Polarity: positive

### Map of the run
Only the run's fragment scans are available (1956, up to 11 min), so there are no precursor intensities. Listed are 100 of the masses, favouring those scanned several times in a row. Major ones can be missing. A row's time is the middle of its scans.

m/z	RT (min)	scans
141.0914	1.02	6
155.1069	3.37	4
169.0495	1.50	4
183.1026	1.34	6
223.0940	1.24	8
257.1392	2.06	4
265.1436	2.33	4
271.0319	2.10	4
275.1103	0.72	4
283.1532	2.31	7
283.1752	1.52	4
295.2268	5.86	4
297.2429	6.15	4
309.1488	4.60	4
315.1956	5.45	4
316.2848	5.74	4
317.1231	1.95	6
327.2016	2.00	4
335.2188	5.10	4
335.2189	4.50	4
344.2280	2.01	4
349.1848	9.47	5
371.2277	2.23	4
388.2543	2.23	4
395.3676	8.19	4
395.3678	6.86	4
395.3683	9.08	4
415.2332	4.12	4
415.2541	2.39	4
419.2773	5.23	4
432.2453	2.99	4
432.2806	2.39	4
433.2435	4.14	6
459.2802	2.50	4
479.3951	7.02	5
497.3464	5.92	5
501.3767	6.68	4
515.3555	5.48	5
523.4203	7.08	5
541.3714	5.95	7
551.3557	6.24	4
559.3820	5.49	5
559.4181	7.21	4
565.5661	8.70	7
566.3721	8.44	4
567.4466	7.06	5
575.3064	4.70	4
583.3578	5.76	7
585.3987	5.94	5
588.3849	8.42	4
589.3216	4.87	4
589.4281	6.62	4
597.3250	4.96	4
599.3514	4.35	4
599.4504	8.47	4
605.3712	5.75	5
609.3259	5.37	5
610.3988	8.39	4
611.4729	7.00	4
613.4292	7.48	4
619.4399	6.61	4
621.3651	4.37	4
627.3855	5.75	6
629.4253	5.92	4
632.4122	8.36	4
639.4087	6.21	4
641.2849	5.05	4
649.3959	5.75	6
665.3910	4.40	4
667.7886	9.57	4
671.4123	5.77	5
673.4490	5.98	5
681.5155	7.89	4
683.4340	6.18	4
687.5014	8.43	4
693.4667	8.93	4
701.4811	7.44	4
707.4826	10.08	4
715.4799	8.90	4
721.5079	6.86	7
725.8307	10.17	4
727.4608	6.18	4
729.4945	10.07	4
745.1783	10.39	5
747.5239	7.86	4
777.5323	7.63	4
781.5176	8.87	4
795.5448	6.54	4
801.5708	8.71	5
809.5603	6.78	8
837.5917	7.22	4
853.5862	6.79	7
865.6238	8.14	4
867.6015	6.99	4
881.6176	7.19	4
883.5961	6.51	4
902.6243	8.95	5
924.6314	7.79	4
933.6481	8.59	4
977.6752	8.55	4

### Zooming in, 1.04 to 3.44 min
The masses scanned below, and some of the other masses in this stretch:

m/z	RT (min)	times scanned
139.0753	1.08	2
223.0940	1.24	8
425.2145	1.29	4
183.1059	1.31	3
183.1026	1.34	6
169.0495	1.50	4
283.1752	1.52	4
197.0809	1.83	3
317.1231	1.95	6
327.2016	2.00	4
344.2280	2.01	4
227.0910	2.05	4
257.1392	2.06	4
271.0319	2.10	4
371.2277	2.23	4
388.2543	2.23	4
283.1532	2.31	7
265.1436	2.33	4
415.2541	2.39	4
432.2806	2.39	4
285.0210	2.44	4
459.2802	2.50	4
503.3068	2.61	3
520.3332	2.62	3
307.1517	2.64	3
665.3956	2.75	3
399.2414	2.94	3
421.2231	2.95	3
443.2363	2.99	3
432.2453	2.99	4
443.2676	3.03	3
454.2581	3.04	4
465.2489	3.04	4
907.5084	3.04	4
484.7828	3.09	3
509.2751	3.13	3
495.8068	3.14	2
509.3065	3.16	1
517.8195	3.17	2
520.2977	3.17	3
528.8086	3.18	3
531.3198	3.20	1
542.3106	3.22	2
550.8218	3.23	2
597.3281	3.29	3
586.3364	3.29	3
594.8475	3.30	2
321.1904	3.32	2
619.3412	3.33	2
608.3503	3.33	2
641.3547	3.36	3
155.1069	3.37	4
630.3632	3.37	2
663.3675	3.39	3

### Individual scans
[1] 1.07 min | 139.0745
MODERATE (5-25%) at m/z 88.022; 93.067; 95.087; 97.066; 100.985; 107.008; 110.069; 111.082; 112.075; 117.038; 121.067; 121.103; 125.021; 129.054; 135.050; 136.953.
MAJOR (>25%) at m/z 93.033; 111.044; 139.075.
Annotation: Ion formula probably C8H11O2+. This scan alone may not settle the call.
Peak formulas, by exact mass:
- 139.075 C8H11O2+ (precursor)
- 111.044 C6H7O2+ loss of C2H4
- 93.033 C6H5O+ loss of C2H6O

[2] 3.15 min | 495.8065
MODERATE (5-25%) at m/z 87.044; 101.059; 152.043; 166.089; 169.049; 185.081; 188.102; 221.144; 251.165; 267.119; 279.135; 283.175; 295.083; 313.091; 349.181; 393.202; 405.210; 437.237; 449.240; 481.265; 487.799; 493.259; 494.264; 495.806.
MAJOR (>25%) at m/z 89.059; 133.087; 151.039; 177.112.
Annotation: Low-mass fragments fit 89.059 C4H9O2+, 87.044 C4H7O2+. Formula: undetermined. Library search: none.

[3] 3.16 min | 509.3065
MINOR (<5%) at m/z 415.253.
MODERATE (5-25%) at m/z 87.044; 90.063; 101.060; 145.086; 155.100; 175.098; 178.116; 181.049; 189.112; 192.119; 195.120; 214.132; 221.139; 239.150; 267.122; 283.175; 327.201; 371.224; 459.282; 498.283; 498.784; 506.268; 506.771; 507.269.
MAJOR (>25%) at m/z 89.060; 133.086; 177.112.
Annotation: Low-mass fragments fit 145.086 C7H13O3+, 133.086 C6H13O3+, 101.060 C5H9O2+, 89.060 C4H9O2+, 87.044 C4H7O2+. Formula: undetermined. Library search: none.

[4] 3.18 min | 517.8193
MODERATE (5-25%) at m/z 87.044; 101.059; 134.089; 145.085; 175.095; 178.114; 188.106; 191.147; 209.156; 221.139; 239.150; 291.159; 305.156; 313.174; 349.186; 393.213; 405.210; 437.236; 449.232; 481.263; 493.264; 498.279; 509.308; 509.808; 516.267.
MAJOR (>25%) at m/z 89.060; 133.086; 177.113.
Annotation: Low-mass fragments fit 133.086 C6H13O3+, 89.060 C4H9O2+, 87.044 C4H7O2+. Formula: undetermined. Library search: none.

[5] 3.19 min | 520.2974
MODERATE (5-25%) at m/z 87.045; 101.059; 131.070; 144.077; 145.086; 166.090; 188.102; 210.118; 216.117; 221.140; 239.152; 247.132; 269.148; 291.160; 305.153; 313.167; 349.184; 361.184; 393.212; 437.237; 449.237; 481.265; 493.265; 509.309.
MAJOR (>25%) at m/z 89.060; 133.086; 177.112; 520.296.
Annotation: Low-mass fragments fit 133.086 C6H13O3+, 131.070 C6H11O3+, 89.060 C4H9O2+. Formula: undetermined. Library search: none.

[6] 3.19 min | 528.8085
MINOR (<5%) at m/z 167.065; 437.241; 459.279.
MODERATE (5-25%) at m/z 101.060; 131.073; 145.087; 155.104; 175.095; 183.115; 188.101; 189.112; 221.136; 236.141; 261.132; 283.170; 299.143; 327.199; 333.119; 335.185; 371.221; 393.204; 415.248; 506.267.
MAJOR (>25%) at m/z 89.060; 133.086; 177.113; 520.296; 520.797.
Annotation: Low-mass fragments fit 133.086 C6H13O3+, 101.060 C5H9O2+, 89.060 C4H9O2+. Formula: undetermined. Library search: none.

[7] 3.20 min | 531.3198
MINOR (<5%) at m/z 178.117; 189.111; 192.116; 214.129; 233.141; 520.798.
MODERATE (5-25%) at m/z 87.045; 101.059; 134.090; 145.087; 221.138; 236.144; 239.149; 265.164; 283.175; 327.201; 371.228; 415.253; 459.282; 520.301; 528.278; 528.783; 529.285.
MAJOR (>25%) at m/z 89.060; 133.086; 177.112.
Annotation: Low-mass fragments fit 133.086 C6H13O3+, 89.060 C4H9O2+. Formula: undetermined. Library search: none.

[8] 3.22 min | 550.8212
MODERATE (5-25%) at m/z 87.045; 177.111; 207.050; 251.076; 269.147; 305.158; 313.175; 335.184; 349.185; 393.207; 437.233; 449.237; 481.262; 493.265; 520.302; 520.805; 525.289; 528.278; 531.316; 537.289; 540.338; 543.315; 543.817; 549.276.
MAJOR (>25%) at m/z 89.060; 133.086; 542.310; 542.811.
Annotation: Low-mass fragments fit 133.086 C6H13O3+, 89.060 C4H9O2+. Formula: undetermined. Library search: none.

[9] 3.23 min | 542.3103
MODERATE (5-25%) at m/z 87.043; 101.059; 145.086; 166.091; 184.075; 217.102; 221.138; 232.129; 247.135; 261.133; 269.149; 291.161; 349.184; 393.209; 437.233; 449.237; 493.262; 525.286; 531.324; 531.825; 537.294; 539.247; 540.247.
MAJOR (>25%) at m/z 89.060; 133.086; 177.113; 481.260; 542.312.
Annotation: Low-mass fragments fit 145.086 C7H13O3+, 133.086 C6H13O3+, 89.060 C4H9O2+, 87.043 C4H7O2+. Formula: undetermined. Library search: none.

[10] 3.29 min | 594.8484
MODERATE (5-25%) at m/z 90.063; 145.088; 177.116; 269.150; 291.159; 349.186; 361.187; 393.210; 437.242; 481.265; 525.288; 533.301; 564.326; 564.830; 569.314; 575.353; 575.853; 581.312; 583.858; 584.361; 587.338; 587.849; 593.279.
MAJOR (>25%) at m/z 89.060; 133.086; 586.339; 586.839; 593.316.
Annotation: Low-mass fragments fit 133.086 C6H13O3+, 89.060 C4H9O2+. Formula: undetermined. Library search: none.

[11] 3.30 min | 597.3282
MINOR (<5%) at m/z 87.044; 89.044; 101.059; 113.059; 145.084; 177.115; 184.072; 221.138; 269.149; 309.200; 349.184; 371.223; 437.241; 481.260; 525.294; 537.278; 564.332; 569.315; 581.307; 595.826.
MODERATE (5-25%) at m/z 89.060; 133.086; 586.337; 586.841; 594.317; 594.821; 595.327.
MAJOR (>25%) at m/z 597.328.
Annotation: Low-mass fragments fit 133.086 C6H13O3+, 89.060 C4H9O2+, 87.044 C4H7O2+. Formula: undetermined. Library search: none.

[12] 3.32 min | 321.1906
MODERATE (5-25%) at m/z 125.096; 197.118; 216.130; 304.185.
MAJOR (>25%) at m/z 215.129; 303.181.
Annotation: Ion formula probably C15H29O7+. This ion alone may not settle the call.

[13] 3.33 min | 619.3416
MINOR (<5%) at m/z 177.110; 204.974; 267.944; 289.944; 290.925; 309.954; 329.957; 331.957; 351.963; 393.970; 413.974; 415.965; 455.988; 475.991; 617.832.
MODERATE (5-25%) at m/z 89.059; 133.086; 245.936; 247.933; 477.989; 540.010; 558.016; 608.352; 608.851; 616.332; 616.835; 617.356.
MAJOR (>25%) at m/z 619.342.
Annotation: Low-mass fragments fit 133.086 C6H13O3+, 89.059 C4H9O2+. Formula: undetermined. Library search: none.

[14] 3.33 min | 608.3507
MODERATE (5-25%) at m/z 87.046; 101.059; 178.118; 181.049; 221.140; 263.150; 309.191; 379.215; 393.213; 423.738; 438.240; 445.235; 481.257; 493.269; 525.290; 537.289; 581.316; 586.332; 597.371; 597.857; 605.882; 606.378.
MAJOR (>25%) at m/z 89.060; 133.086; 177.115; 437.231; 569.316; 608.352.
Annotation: Low-mass fragments fit 133.086 C6H13O3+, 89.060 C4H9O2+. Formula: undetermined. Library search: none.

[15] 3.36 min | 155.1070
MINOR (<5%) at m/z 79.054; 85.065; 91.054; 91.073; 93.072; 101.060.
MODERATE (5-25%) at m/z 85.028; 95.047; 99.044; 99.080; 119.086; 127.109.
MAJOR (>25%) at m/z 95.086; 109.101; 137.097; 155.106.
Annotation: C9H15O2+; most likely C9H14O2 as [M+H]+. No structure assigned.
Possible structures for C9H14O2 [M+H]+ (probability):
- 5-pent-1-enyloxolan-2-one, CCCC=CC1CCC(=O)O1 (0.14)
- 5-(3-methylbut-1-enyl)oxolan-2-one, CC(C)C=CC1CCC(=O)O1 (0.04)
- other (0.82)
Peak formulas, by exact mass:
- 155.106 C9H15O2+ (precursor)
- 137.097 C9H13O+ loss of H2O
- 109.101 C8H13+ loss of CH2O2
- 101.060 C5H9O2+ loss of C4H6
- 99.080 C6H11O+ loss of C3H4O
- 99.044 C5H7O2+ loss of C4H8
- 95.086 C7H11+ loss of C2H4O2
- 91.054 C7H7+
- 85.065 C5H9O+ loss of C4H6O
- 85.028 C4H5O2+ loss of C5H10
- 79.054 C6H7+ loss of C3H8O2

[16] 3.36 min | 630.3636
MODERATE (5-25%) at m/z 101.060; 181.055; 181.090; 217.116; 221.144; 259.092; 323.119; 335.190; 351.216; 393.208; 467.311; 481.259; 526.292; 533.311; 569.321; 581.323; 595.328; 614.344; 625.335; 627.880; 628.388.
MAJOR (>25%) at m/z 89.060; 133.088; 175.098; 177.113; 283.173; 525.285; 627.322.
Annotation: Low-mass fragments fit 101.060 C5H9O2+, 89.060 C4H9O2+. Formula: undetermined. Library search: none.

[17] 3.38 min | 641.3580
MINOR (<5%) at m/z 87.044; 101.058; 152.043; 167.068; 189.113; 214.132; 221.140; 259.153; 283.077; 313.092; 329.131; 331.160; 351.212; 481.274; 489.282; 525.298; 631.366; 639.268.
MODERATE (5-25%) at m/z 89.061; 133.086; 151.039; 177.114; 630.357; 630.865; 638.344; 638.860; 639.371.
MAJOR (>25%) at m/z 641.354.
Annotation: Low-mass fragments fit 133.086 C6H13O3+, 87.044 C4H7O2+. Formula: undetermined. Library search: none.

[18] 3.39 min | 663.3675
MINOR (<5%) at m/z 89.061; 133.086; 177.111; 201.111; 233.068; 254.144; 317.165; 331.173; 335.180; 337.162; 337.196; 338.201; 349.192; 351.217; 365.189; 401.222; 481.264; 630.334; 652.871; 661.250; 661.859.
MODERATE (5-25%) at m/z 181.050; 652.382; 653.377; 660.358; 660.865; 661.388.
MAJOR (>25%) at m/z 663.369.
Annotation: Ion formula probably C34H56NaO11+. This ion alone may not settle the call.

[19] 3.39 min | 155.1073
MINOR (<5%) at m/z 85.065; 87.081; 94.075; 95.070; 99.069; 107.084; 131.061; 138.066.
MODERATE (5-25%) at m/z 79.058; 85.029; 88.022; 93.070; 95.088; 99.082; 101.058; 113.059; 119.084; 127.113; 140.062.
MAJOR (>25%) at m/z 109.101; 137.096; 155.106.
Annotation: C9H15O2+; most likely C9H14O2 as [M+H]+. No structure assigned. This scan alone may not settle the call.
Possible structures for C9H14O2 [M+H]+ (probability):
- 5-pent-1-enyloxolan-2-one, CCCC=CC1CCC(=O)O1 (0.13)
- 5-(3-methylbut-1-enyl)oxolan-2-one, CC(C)C=CC1CCC(=O)O1 (0.04)
- other (0.83)
Peak formulas, by exact mass:
- 155.106 C9H15O2+ (precursor)
- 137.096 C9H13O+ loss of H2O
- 113.059 C6H9O2+ loss of C3H6
- 109.101 C8H13+ loss of CH2O2
- 93.070 C7H9+ loss of C2H6O2
- 85.065 C5H9O+ loss of C4H6O

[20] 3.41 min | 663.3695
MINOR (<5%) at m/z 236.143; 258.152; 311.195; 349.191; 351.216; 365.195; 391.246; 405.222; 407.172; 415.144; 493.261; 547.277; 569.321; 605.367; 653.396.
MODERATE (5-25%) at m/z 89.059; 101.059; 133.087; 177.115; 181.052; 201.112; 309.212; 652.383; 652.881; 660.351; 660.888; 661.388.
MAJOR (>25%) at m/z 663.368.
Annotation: Ion formula probably C34H56NaO11+. This ion alone may not settle the call.

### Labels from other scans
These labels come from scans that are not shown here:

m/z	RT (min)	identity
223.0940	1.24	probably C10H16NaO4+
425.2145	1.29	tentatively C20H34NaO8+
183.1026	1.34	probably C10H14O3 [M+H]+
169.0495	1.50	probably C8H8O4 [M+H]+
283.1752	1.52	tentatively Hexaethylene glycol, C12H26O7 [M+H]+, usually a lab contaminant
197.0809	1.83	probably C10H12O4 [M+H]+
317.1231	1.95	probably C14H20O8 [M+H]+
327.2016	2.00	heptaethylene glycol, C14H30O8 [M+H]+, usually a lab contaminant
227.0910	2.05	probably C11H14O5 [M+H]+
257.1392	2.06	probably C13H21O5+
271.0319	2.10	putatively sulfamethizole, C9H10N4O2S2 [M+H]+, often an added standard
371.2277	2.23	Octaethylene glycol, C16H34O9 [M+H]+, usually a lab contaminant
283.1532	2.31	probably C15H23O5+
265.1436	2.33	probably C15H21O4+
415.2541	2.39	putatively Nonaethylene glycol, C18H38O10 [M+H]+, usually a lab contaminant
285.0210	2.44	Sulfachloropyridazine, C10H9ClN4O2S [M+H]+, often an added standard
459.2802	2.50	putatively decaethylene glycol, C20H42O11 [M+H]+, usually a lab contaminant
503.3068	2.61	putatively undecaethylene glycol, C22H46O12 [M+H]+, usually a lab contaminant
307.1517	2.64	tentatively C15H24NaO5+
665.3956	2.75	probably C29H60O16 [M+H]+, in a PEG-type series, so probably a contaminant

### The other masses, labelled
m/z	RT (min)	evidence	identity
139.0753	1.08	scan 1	tentatively C8H11O2+
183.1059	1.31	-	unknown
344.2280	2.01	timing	probably [M+NH4]+ of the molecule that gives 327.2016 (heptaethylene glycol), usually a lab contaminant
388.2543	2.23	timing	probably [M+NH4]+ of the molecule that gives 371.2277 (Octaethylene glycol), usually a lab contaminant
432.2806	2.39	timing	probably [M+NH4]+ of the molecule that gives 415.2541 (putatively Nonaethylene glycol), usually a lab contaminant
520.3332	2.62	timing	probably [M+NH4]+ of the molecule that gives 503.3068 (putatively undecaethylene glycol), usually a lab contaminant
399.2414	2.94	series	probably a PEG-type polymer or detergent, in a series 44.026 Da apart in neutral mass
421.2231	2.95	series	probably a PEG-type polymer or detergent, in a series 44.026 Da apart in neutral mass
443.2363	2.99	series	probably a PEG-type polymer or detergent, in a series 44.026 Da apart in neutral mass
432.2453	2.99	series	probably a PEG-type polymer or detergent, in a series 44.026 Da apart in neutral mass
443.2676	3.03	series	probably a PEG-type polymer or detergent, in a series 44.026 Da apart in neutral mass
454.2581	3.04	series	probably a PEG-type polymer or detergent, in a series 44.026 Da apart in neutral mass
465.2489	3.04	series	probably a PEG-type polymer or detergent, in a series 44.026 Da apart in neutral mass
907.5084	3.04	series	probably a PEG-type polymer or detergent, in a series 44.026 Da apart in neutral mass
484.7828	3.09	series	probably a PEG-type polymer or detergent, in a series 44.026 Da apart in neutral mass
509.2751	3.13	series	probably a PEG-type polymer or detergent, in a series 44.026 Da apart in neutral mass
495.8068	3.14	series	probably a PEG-type polymer or detergent, in a series 44.026 Da apart in neutral mass
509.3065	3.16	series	probably a PEG-type polymer or detergent, in a series 44.026 Da apart in neutral mass
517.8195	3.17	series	probably a PEG-type polymer or detergent, in a series 44.026 Da apart in neutral mass
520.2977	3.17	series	probably a PEG-type polymer or detergent, in a series 44.026 Da apart in neutral mass
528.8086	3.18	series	probably a PEG-type polymer or detergent, in a series 44.026 Da apart in neutral mass
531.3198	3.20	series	probably a PEG-type polymer or detergent, in a series 44.026 Da apart in neutral mass
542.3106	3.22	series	probably a PEG-type polymer or detergent, in a series 44.026 Da apart in neutral mass
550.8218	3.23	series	probably a PEG-type polymer or detergent, in a series 44.026 Da apart in neutral mass
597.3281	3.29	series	probably a PEG-type polymer or detergent, in a series 44.026 Da apart in neutral mass
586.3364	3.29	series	probably a PEG-type polymer or detergent, in a series 44.026 Da apart in neutral mass
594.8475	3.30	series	probably a PEG-type polymer or detergent, in a series 44.026 Da apart in neutral mass
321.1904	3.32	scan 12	tentatively C15H29O7+, in a PEG-type series, so probably a contaminant
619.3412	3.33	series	probably a PEG-type polymer or detergent, in a series 44.026 Da apart in neutral mass
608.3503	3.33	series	probably a PEG-type polymer or detergent, in a series 44.026 Da apart in neutral mass
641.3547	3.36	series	probably a PEG-type polymer or detergent, in a series 44.026 Da apart in neutral mass
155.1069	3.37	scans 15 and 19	probably C9H14O2 [M+H]+
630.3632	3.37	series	probably a PEG-type polymer or detergent, in a series 44.026 Da apart in neutral mass
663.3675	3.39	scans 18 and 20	tentatively C34H56NaO11+, in a PEG-type series, so probably a contaminant

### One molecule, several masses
- At 2.00 min, 2 masses probably come from one molecule, heptaethylene glycol (C14H30O8), usually a lab contaminant: 327.2016 [M+H]+ and 344.2280 [M+NH4]+.
- At 2.23 min, 2 masses probably come from one molecule, Octaethylene glycol (C16H34O9), usually a lab contaminant: 371.2277 [M+H]+ and 388.2543 [M+NH4]+.
- At 2.39 min, 2 masses probably come from one molecule, putatively Nonaethylene glycol (C18H38O10), usually a lab contaminant: 415.2541 [M+H]+ and 432.2806 [M+NH4]+.
- At 2.61 min, 2 masses probably come from one molecule, putatively undecaethylene glycol (C22H46O12), usually a lab contaminant: 503.3068 [M+H]+ and 520.3332 [M+NH4]+.